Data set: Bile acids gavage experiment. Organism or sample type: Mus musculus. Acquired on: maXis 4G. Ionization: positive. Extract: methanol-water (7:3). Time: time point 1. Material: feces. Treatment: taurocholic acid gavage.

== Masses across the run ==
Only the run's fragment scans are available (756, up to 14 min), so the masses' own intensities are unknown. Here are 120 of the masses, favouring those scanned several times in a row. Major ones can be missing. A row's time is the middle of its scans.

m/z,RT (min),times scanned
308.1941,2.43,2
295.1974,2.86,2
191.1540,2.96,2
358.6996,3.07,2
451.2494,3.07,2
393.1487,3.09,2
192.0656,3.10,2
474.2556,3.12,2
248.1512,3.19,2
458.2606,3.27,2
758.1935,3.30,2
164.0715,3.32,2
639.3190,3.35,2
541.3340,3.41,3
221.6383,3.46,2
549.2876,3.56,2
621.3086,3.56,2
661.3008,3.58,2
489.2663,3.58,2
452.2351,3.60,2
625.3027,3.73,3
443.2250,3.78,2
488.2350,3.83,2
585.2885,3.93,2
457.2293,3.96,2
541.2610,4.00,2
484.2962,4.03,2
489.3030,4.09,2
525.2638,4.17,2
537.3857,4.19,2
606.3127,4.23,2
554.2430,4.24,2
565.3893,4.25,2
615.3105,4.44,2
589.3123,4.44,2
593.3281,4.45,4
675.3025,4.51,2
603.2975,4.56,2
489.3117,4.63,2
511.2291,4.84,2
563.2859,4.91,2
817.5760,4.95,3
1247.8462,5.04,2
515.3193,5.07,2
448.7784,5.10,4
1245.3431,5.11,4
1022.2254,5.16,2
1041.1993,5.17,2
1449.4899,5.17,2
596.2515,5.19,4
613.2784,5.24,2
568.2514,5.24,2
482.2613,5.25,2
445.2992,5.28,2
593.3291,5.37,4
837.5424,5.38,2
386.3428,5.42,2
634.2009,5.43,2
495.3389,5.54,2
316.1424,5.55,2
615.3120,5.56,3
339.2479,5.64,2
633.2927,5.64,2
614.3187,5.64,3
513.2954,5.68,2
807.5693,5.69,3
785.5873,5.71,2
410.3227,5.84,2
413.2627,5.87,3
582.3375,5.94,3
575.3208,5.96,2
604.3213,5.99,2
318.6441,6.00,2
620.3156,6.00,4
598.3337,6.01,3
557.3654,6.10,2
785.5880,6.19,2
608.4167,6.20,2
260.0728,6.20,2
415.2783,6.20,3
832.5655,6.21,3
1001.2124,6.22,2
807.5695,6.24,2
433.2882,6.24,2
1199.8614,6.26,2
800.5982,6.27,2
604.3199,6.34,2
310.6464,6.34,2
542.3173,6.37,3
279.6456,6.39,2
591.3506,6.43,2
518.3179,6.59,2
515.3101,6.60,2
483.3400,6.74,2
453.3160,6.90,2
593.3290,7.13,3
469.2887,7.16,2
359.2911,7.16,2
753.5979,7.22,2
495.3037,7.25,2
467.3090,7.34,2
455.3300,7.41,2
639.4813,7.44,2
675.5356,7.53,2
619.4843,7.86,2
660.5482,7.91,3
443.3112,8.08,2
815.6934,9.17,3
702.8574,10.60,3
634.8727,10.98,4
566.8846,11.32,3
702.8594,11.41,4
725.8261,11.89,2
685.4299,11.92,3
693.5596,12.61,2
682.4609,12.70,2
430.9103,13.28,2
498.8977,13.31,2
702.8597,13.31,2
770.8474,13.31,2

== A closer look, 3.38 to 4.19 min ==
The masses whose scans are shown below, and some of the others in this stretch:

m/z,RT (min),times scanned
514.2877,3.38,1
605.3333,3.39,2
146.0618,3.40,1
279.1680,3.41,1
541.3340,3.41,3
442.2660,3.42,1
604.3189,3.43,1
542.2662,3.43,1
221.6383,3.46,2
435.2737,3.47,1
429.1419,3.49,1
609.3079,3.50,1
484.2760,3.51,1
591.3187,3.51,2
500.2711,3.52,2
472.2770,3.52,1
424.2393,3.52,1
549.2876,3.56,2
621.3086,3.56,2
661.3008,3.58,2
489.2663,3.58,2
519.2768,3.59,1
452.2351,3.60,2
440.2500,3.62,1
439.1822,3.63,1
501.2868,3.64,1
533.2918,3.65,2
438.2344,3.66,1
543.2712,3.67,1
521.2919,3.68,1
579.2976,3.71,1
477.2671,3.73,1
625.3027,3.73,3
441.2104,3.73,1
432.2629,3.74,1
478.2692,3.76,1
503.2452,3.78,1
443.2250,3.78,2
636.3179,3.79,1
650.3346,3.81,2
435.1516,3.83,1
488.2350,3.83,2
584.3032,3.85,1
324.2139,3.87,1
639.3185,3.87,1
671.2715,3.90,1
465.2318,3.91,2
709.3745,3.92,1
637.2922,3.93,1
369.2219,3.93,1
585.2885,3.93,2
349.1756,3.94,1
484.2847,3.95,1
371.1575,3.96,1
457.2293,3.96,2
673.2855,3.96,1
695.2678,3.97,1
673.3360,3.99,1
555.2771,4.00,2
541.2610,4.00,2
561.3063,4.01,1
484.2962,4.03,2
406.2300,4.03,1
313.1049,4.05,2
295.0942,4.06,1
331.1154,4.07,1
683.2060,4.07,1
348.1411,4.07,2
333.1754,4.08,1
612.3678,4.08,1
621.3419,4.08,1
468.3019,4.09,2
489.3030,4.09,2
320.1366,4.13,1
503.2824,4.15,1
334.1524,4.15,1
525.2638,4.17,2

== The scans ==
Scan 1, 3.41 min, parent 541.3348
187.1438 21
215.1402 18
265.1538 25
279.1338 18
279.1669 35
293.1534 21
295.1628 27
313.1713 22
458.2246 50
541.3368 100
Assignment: Tentative composition C30H45N4O5+. This scan alone may not settle the call.
Annotated peaks:
541.3368 C30H45N4O5+ precursor
293.1534 C20H21O2+
279.1669 C10H23N4O5+
279.1338 C14H19N2O4+
265.1538 C14H21N2O3+
215.1402 C10H19N2O3+
187.1438 C9H19N2O2+

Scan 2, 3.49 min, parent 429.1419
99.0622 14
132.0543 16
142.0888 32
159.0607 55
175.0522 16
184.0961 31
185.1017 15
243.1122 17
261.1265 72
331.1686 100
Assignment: Ion C15H30N2O8PS+, likely [M+H]+ of C15H29N2O8PS; structure open. This scan alone may not settle the call.
Annotated peaks:
331.1686 C15H27N2O4S+ (loss of H3PO4)
184.0961 C9H14NO3+
175.0522 C7H12O3P+
Structure candidates for C15H29N2O8PS [M+H]+, most likely first:
butanoyl-4'-phosphopantetheine, CCCC(=O)SCCNC(=O)CCNC(=O)C(O)C(C)(C)COP(=O)(O)O: 38%
not listed: 62%

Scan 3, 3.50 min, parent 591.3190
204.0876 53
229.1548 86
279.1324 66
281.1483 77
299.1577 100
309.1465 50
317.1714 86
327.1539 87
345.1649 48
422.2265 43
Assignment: Ion C26H47N4O11+, likely [M+H]+ of C26H46N4O11; structure open.
Annotated peaks:
345.1649 C15H25N2O7+
317.1714 C14H25N2O6+
309.1465 C15H21N2O5+
299.1577 C9H23N4O7+
281.1483 C14H21N2O4+
229.1548 C11H21N2O3+
204.0876 C8H14NO5+

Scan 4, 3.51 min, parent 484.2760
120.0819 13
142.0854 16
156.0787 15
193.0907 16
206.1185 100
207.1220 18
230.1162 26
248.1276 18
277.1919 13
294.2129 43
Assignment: Fragments with one fitting formula: 120.0819 C8H10N+. Formula: undetermined. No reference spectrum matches.

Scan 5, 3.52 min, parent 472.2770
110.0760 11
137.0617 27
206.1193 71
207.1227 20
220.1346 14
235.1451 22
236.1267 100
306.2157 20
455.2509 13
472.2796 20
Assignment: Tentative composition C26H38N3O5+.

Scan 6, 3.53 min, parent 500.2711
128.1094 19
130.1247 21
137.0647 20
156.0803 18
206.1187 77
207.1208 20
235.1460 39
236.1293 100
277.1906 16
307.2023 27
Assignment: Tentative composition C27H38N3O6+. This scan alone may not settle the call.
Annotated peaks:
307.2023 C17H27N2O3+
277.1906 C16H25N2O2+
236.1293 C13H18NO3+
235.1460 C13H19N2O2+
206.1187 C12H16NO2+
156.0803 C11H10N+
Structure candidates for C27H37N3O6 [M+H]+, most likely first:
O=C(CO)NCCCCN(CCCNC(=O)CCc1ccc(O)cc1)C(=O)CCc1ccc(O)cc1 (in silico): 11%
not listed: 89%

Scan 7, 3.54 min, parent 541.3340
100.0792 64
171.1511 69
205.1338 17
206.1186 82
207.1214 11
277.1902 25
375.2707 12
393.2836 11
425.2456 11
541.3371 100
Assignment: Ion C30H45N4O5+, likely [M+H]+ of C30H44N4O5; structure open.

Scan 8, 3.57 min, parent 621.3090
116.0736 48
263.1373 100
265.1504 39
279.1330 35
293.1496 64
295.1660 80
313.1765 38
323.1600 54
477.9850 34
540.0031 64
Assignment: Tentative composition C30H45N4O10+. Another ion of the same compound would help confirm this.
Annotated peaks:
323.1600 C16H23N2O5+
313.1765 C15H25N2O5+
295.1660 C15H23N2O4+
293.1496 C15H21N2O4+
279.1330 C14H19N2O4+
265.1504 C9H21N4O5+

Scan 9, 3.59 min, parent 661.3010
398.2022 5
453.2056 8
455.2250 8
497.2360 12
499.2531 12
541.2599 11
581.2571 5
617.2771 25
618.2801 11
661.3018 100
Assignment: Tentative composition C30H46N4NaO11+.
Annotated peaks:
661.3018 C30H46N4NaO11+ precursor
617.2771 C28H42N4NaO10+ (loss of C2H4O)
541.2599 C25H42NaO11+
499.2531 C24H36N4NaO6+
398.2022 C16H32NO10+

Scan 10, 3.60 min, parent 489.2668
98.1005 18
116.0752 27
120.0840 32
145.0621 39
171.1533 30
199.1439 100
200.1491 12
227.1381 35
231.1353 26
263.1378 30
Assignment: Tentative composition C25H37N4O6+.
Annotated peaks:
263.1378 C14H19N2O3+
231.1353 C10H19N2O4+
227.1381 C11H19N2O3+
199.1439 C10H19N2O2+
145.0621 C5H9N2O3+

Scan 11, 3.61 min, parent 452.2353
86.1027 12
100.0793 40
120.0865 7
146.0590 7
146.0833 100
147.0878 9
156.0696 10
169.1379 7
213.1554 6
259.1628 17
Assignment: Tentative composition C22H34N3O7+. This scan alone may not settle the call.
Annotated peaks:
146.0833 C9H10N2+•

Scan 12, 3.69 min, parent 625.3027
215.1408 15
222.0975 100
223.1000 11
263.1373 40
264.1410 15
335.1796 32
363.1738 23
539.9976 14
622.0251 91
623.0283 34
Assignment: Tentative composition C29H45N4O11+. This scan alone may not settle the call.
Annotated peaks:
363.1738 C10H27N4O10+
222.0975 C8H16NO6+
215.1408 C10H19N2O3+

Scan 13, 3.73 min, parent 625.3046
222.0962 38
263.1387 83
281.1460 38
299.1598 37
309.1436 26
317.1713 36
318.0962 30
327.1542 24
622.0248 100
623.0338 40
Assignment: Ion C29H45N4O11+, likely [M+H]+ of C29H44N4O11; structure open.
Annotated peaks:
327.1542 C15H23N2O6+
317.1713 C14H25N2O6+
309.1436 C15H21N2O5+
299.1598 C14H23N2O5+
281.1460 C9H21N4O6+
263.1387 C14H19N2O3+

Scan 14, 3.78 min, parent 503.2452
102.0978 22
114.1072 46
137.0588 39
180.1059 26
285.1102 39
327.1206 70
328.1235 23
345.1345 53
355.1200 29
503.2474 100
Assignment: Tentative composition C24H39O11+. This spectrum alone may not be enough to confirm it. Some main peaks are unassigned, so the spectrum may be mixed.

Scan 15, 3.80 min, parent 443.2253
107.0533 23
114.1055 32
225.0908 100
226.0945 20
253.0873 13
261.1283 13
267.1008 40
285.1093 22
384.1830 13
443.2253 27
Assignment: Ion C23H31N4O5+, likely [M+H]+ of C23H30N4O5; structure open.
Annotated peaks:
443.2253 C23H31N4O5+ precursor
384.1830 C22H26NO5+ (loss of CH5N3)
285.1093 C15H15N3O3+•
267.1008 C17H15O3+
261.1283 C19H17O+
253.0873 C16H13O3+
225.0908 C15H13O2+

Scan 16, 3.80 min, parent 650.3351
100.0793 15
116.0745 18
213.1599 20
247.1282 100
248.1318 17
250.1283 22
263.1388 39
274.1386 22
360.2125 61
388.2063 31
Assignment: Ion C31H48N5O10+, likely [M+H]+ of C31H47N5O10; structure open. Class: Carboxylic acids and derivatives.
Annotated peaks:
360.2125 C16H30N3O6+
274.1386 C11H20N3O5+
263.1388 C14H19N2O3+
250.1283 C10H20NO6+
247.1282 C10H19N2O5+
213.1599 C11H21N2O2+

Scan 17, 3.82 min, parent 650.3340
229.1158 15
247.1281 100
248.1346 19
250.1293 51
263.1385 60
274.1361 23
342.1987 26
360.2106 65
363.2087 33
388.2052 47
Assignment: Ion C31H48N5O10+, likely [M+H]+ of C31H47N5O10; structure open. Class: Carboxylic acids and derivatives.
Annotated peaks:
388.2052 C12H30N5O9+
360.2106 C11H30N5O8+
263.1385 C14H19N2O3+
248.1346 C8H18N5O4+
229.1158 C5H17N4O6+

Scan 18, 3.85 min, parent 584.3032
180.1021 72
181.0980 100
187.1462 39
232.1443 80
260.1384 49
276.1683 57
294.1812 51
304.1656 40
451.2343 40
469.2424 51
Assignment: Formula: undetermined. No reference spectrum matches.

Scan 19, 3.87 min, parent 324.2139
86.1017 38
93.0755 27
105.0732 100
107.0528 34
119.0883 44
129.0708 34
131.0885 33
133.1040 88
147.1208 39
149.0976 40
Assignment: Tentative composition C18H30NO4+. Some main peaks are unassigned, so the spectrum may be mixed.

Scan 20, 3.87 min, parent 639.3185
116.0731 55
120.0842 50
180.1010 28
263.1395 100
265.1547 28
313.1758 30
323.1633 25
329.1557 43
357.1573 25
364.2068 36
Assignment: Tentative composition C30H47N4O11+. This scan alone may not settle the call.
Annotated peaks:
364.2068 C15H30N3O7+
313.1758 C15H25N2O5+
265.1547 C14H21N2O3+
263.1395 C14H19N2O3+
Structure candidates for C30H46N4O11 [M+H]+, most likely first:
CC(C)CC(NC(=O)C(NCC(=O)C(O)C(O)C(O)CO)C(C)O)C(=O)NC(Cc1ccccc1)C(=O)N1CCCC1C(=O)O (in silico): 6%
CCC(C)C(NC(=O)C(NCC(=O)C(O)C(O)C(O)CO)C(C)O)C(=O)NC(Cc1ccccc1)C(=O)N1CCCC1C(=O)O (in silico): 5%
not listed: 89%

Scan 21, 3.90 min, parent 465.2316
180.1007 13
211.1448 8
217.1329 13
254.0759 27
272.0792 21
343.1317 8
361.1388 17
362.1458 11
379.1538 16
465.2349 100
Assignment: Formula: undetermined. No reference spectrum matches.

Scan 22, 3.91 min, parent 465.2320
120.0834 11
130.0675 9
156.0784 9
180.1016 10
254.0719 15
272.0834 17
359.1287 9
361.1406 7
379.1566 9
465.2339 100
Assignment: Tentative composition C22H33N4O7+. This spectrum alone may not be enough to confirm it.
Annotated peaks:
465.2339 C22H33N4O7+ precursor
361.1406 C18H21N2O6+
272.0834 C19H12O2+•
180.1016 C10H14NO2+

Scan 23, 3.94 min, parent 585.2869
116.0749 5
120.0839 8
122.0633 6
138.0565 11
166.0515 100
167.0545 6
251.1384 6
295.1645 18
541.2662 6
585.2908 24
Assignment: Tentative composition C28H42N4NaO8+. Another ion of the same compound would help confirm this.
Annotated peaks:
585.2908 C28H42N4NaO8+ precursor
166.0515 C9H7N2Na+•

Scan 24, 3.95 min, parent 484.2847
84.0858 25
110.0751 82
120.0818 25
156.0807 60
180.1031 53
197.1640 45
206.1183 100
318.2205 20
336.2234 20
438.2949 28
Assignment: Fragments with one fitting formula: 156.0807 C11H10N+, 120.0818 C8H10N+. Possible markers: 120.0818 (phenylalanine immonium). Formula: undetermined. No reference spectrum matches.

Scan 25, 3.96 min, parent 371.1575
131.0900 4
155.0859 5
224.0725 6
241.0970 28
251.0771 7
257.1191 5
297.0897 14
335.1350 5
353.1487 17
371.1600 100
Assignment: Tentative composition C20H23N2O5+.

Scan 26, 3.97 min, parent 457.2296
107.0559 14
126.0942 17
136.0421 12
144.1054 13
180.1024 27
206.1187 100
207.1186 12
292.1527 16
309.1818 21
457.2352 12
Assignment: Formula: undetermined. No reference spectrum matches.

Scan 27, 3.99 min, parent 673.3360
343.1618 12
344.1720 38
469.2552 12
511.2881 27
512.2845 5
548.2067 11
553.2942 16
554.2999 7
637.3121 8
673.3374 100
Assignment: Ion C32H50N4NaO10+, likely [M+Na]+ of C32H50N4O10; structure open. Another ion of the same compound would help confirm this.
Annotated peaks:
673.3374 C32H50N4NaO10+ precursor
553.2942 C31H41N2O7+
548.2067 C23H33N4NaO10+•

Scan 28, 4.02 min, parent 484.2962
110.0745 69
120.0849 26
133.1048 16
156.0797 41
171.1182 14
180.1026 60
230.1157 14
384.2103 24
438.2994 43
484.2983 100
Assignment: Fragments with one fitting formula: 171.1182 C13H15+. Formula: undetermined. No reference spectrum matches.

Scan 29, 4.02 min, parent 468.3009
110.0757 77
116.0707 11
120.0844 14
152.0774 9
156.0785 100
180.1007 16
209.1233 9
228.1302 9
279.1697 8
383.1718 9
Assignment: Tentative composition C24H42N3O6+. This scan alone may not settle the call.
Annotated peaks:
279.1697 C15H23N2O3+
116.0707 C5H10NO2+

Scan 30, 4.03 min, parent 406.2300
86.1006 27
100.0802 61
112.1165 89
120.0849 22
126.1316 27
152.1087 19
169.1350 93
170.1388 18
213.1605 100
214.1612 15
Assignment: Tentative composition C21H32N3O5+. This scan alone may not settle the call. Some main peaks are unassigned, so the spectrum may be mixed.

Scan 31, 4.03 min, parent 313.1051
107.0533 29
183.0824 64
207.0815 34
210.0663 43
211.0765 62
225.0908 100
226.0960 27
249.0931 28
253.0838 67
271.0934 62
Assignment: Ion C18H17O5+, likely [M+H]+ of C18H16O5; structure open.

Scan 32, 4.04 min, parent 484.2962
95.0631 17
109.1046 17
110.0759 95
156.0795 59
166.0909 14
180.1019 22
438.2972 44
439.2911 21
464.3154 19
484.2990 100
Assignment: Mass differences fit CH2O2 to 438.2972. Formula: undetermined. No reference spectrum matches.

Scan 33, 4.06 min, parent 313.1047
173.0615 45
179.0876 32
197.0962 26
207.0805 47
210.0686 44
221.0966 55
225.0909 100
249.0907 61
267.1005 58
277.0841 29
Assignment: Ion C18H17O5+, likely [M+H]+ of C18H16O5; structure open.
Annotated peaks:
267.1005 C17H15O3+ (loss of CH2O2)
249.0907 C17H13O2+ (loss of CH2O2 + H2O)
225.0909 C15H13O2+ (loss of C3H4O3)
221.0966 C16H13O+ (loss of C2H4O4)
210.0686 C14H10O2+•
207.0805 C15H11O+
197.0962 C14H13O+

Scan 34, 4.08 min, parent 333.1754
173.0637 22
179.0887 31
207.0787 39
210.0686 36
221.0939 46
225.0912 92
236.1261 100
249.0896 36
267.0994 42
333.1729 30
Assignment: Ion C16H26N2NaO4+, likely [M+Na]+ of C16H26N2O4; structure open. Some main peaks are unassigned, so the spectrum may be mixed.

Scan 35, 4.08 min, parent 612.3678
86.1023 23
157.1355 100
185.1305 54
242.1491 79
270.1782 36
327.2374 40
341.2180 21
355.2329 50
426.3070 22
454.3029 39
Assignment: Ion C28H50N7O8+, likely [M+H]+ of C28H49N7O8; structure open. This scan alone may not settle the call.
Annotated peaks:
454.3029 C22H40N5O5+
270.1782 C8H24N5O5+

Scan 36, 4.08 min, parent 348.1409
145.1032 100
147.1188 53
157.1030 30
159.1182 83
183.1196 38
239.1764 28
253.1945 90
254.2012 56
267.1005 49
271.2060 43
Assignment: The ion is C18H22NO6+. This scan alone may not settle the call. Some main peaks are unassigned, so the spectrum may be mixed.

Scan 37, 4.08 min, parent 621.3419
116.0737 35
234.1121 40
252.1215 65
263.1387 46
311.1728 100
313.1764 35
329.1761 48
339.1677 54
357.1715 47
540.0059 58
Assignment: Tentative composition C31H49N4O9+.
Annotated peaks:
357.1715 C21H25O5+
313.1764 C15H25N2O5+
263.1387 C14H19N2O3+
234.1121 C13H16NO3+

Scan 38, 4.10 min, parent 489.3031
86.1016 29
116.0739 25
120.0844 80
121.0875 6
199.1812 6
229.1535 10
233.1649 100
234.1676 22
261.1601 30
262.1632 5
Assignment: The ion is C26H41N4O5+.

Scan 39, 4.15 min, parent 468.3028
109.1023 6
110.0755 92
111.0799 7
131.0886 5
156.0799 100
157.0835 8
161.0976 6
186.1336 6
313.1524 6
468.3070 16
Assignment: Ion C24H42N3O6+, likely [M+H]+ of C24H41N3O6; structure open. This scan alone may not settle the call.
Annotated peaks:
468.3070 C24H42N3O6+ precursor
156.0799 C11H10N+
109.1023 C8H13+

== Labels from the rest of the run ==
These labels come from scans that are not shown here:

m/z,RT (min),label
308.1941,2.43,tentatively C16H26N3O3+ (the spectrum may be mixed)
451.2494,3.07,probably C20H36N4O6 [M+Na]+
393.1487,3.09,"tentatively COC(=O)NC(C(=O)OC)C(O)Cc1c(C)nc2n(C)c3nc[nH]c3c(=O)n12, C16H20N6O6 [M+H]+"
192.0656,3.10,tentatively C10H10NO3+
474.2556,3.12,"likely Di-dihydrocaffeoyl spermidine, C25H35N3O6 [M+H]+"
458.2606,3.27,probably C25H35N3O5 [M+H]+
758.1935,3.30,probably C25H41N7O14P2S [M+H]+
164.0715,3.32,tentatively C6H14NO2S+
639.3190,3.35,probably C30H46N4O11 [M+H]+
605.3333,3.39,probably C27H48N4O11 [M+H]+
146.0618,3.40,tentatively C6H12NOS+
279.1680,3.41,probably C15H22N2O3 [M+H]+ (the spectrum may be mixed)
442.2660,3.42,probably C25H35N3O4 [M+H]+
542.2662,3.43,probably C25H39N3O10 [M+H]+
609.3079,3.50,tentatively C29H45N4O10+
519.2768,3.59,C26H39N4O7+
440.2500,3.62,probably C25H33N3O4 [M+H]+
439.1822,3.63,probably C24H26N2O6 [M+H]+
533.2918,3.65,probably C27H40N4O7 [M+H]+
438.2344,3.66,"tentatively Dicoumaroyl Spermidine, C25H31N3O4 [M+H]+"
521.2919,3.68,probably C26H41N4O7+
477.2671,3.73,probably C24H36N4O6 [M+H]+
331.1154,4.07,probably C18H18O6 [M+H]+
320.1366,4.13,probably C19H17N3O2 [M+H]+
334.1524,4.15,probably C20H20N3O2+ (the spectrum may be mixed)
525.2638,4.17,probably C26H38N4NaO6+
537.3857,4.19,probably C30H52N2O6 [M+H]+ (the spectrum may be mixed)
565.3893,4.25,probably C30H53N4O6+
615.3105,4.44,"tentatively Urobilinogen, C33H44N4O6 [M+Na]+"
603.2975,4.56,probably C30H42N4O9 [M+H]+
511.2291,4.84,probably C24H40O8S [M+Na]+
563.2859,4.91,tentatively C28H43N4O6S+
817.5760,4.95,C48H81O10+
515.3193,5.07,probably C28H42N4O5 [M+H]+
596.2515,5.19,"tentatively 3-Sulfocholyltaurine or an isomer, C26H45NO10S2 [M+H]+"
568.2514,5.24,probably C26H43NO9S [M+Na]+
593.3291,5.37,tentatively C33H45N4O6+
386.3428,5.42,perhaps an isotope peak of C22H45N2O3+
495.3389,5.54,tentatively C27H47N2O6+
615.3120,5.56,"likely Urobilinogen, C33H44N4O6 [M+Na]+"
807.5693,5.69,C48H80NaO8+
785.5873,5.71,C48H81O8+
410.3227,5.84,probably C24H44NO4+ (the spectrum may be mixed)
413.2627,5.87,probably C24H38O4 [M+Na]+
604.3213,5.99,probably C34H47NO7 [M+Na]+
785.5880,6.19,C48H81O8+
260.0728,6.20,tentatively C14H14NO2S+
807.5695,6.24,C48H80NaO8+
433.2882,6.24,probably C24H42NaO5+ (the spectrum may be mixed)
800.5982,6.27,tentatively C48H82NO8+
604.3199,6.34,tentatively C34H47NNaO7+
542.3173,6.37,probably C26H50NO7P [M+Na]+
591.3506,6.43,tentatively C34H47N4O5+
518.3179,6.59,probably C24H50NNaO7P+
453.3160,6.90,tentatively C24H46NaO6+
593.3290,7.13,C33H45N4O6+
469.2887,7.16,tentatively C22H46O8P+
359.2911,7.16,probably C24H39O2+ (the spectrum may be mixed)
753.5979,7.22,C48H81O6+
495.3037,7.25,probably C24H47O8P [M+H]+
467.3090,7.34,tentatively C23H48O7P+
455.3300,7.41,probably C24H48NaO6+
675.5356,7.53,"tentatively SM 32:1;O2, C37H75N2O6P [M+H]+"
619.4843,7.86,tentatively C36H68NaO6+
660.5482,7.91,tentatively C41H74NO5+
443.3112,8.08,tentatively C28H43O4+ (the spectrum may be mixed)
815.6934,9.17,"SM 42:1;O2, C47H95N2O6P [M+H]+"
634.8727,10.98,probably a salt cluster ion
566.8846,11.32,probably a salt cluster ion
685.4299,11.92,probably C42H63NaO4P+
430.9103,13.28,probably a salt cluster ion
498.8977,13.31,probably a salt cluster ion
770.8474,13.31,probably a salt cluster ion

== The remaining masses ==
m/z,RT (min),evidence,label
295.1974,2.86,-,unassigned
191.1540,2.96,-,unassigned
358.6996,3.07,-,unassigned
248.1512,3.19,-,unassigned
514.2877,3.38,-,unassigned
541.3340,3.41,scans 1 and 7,probably C30H44N4O5 [M+H]+
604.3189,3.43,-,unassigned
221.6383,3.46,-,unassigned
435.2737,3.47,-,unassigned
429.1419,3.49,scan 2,probably C15H29N2O8PS [M+H]+
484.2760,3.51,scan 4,unassigned
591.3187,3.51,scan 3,probably C26H46N4O11 [M+H]+
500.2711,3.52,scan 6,tentatively C27H38N3O6+
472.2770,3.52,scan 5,tentatively C26H38N3O5+
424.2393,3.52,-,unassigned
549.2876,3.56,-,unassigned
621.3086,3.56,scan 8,tentatively C30H45N4O10+
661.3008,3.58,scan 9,tentatively C30H46N4NaO11+
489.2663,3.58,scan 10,tentatively C25H37N4O6+
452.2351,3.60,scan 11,tentatively C22H34N3O7+
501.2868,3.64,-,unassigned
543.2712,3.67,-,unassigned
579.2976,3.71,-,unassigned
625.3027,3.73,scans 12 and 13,probably C29H44N4O11 [M+H]+
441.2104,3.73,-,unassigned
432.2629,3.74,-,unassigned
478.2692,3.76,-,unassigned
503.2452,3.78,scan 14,tentatively C24H39O11+ (the spectrum may be mixed)
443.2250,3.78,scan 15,probably C23H30N4O5 [M+H]+
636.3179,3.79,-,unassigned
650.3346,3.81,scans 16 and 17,probably C31H47N5O10 [M+H]+
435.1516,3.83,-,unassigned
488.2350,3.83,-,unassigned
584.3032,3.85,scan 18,unassigned
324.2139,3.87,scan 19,tentatively C18H30NO4+ (the spectrum may be mixed)
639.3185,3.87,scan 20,tentatively C30H47N4O11+
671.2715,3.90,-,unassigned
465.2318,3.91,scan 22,tentatively C22H33N4O7+
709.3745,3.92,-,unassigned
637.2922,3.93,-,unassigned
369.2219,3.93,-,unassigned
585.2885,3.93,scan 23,tentatively C28H42N4NaO8+
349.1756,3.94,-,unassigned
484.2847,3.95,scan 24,unassigned
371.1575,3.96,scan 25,tentatively C20H23N2O5+
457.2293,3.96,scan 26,unassigned
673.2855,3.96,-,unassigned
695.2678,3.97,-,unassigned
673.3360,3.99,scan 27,probably C32H50N4O10 [M+Na]+
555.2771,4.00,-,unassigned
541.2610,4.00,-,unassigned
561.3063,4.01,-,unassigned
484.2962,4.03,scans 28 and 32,unassigned
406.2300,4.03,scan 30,tentatively C21H32N3O5+ (the spectrum may be mixed)
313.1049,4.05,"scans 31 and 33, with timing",probably [M+H-H2O]+ of the molecule that gives 331.1154 (C18H18O6)
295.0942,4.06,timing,probably [M+H-2H2O]+ of the molecule that gives 331.1154 (C18H18O6)
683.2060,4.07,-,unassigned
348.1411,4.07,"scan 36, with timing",probably [M+NH4]+ of the molecule that gives 331.1154 (C18H18O6)
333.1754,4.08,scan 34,probably C16H26N2O4 [M+Na]+ (the spectrum may be mixed)
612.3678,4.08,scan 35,probably C28H49N7O8 [M+H]+
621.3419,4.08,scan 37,tentatively C31H49N4O9+
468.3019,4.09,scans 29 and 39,probably C24H41N3O6 [M+H]+
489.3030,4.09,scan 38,probably C26H41N4O5+
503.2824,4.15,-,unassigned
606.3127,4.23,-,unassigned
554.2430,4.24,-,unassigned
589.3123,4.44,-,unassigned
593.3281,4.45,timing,probably [M+H]+ of the molecule that gives 615.3105 (tentatively Urobilinogen)
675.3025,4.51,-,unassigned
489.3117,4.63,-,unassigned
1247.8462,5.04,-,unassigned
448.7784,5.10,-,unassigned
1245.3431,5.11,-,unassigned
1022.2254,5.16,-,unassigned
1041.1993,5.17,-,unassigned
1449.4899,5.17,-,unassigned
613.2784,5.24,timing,probably [M+NH4]+ of the molecule that gives 596.2515 (tentatively 3-Sulfocholyltaurine or an isomer)
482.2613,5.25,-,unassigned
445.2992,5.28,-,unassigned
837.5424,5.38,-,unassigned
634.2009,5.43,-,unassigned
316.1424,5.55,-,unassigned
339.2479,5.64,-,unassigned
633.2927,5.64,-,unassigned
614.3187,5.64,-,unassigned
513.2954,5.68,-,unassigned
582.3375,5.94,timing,probably [M+H]+ of the molecule that gives 604.3213 (C34H47NO7)
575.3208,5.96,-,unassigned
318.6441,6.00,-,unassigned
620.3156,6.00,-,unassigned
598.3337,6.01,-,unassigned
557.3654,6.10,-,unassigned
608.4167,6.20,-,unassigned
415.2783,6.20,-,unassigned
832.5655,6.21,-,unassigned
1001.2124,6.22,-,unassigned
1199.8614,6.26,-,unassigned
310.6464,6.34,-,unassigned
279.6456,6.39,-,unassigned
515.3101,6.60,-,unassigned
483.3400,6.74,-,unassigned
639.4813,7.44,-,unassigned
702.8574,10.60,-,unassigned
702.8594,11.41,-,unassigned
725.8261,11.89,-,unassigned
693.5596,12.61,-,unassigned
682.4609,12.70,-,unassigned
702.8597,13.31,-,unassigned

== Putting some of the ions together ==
- At 4.07 min, 4 masses probably come from one molecule, C18H18O6: 331.1154 [M+H]+, 348.1411 [M+NH4]+, 313.1049 [M+H-H2O]+ and 295.0942 [M+H-2H2O]+.
- At 4.44 min, 2 masses probably come from one molecule, tentatively Urobilinogen (C33H44N4O6): 615.3105 [M+Na]+ and 593.3281 [M+H]+.
- At 5.19 min, 2 masses probably come from one molecule, tentatively 3-Sulfocholyltaurine or an isomer (C26H45NO10S2): 596.2515 [M+H]+ and 613.2784 [M+NH4]+.
- At 5.99 min, 2 masses probably come from one molecule, C34H47NO7: 604.3213 [M+Na]+ and 582.3375 [M+H]+.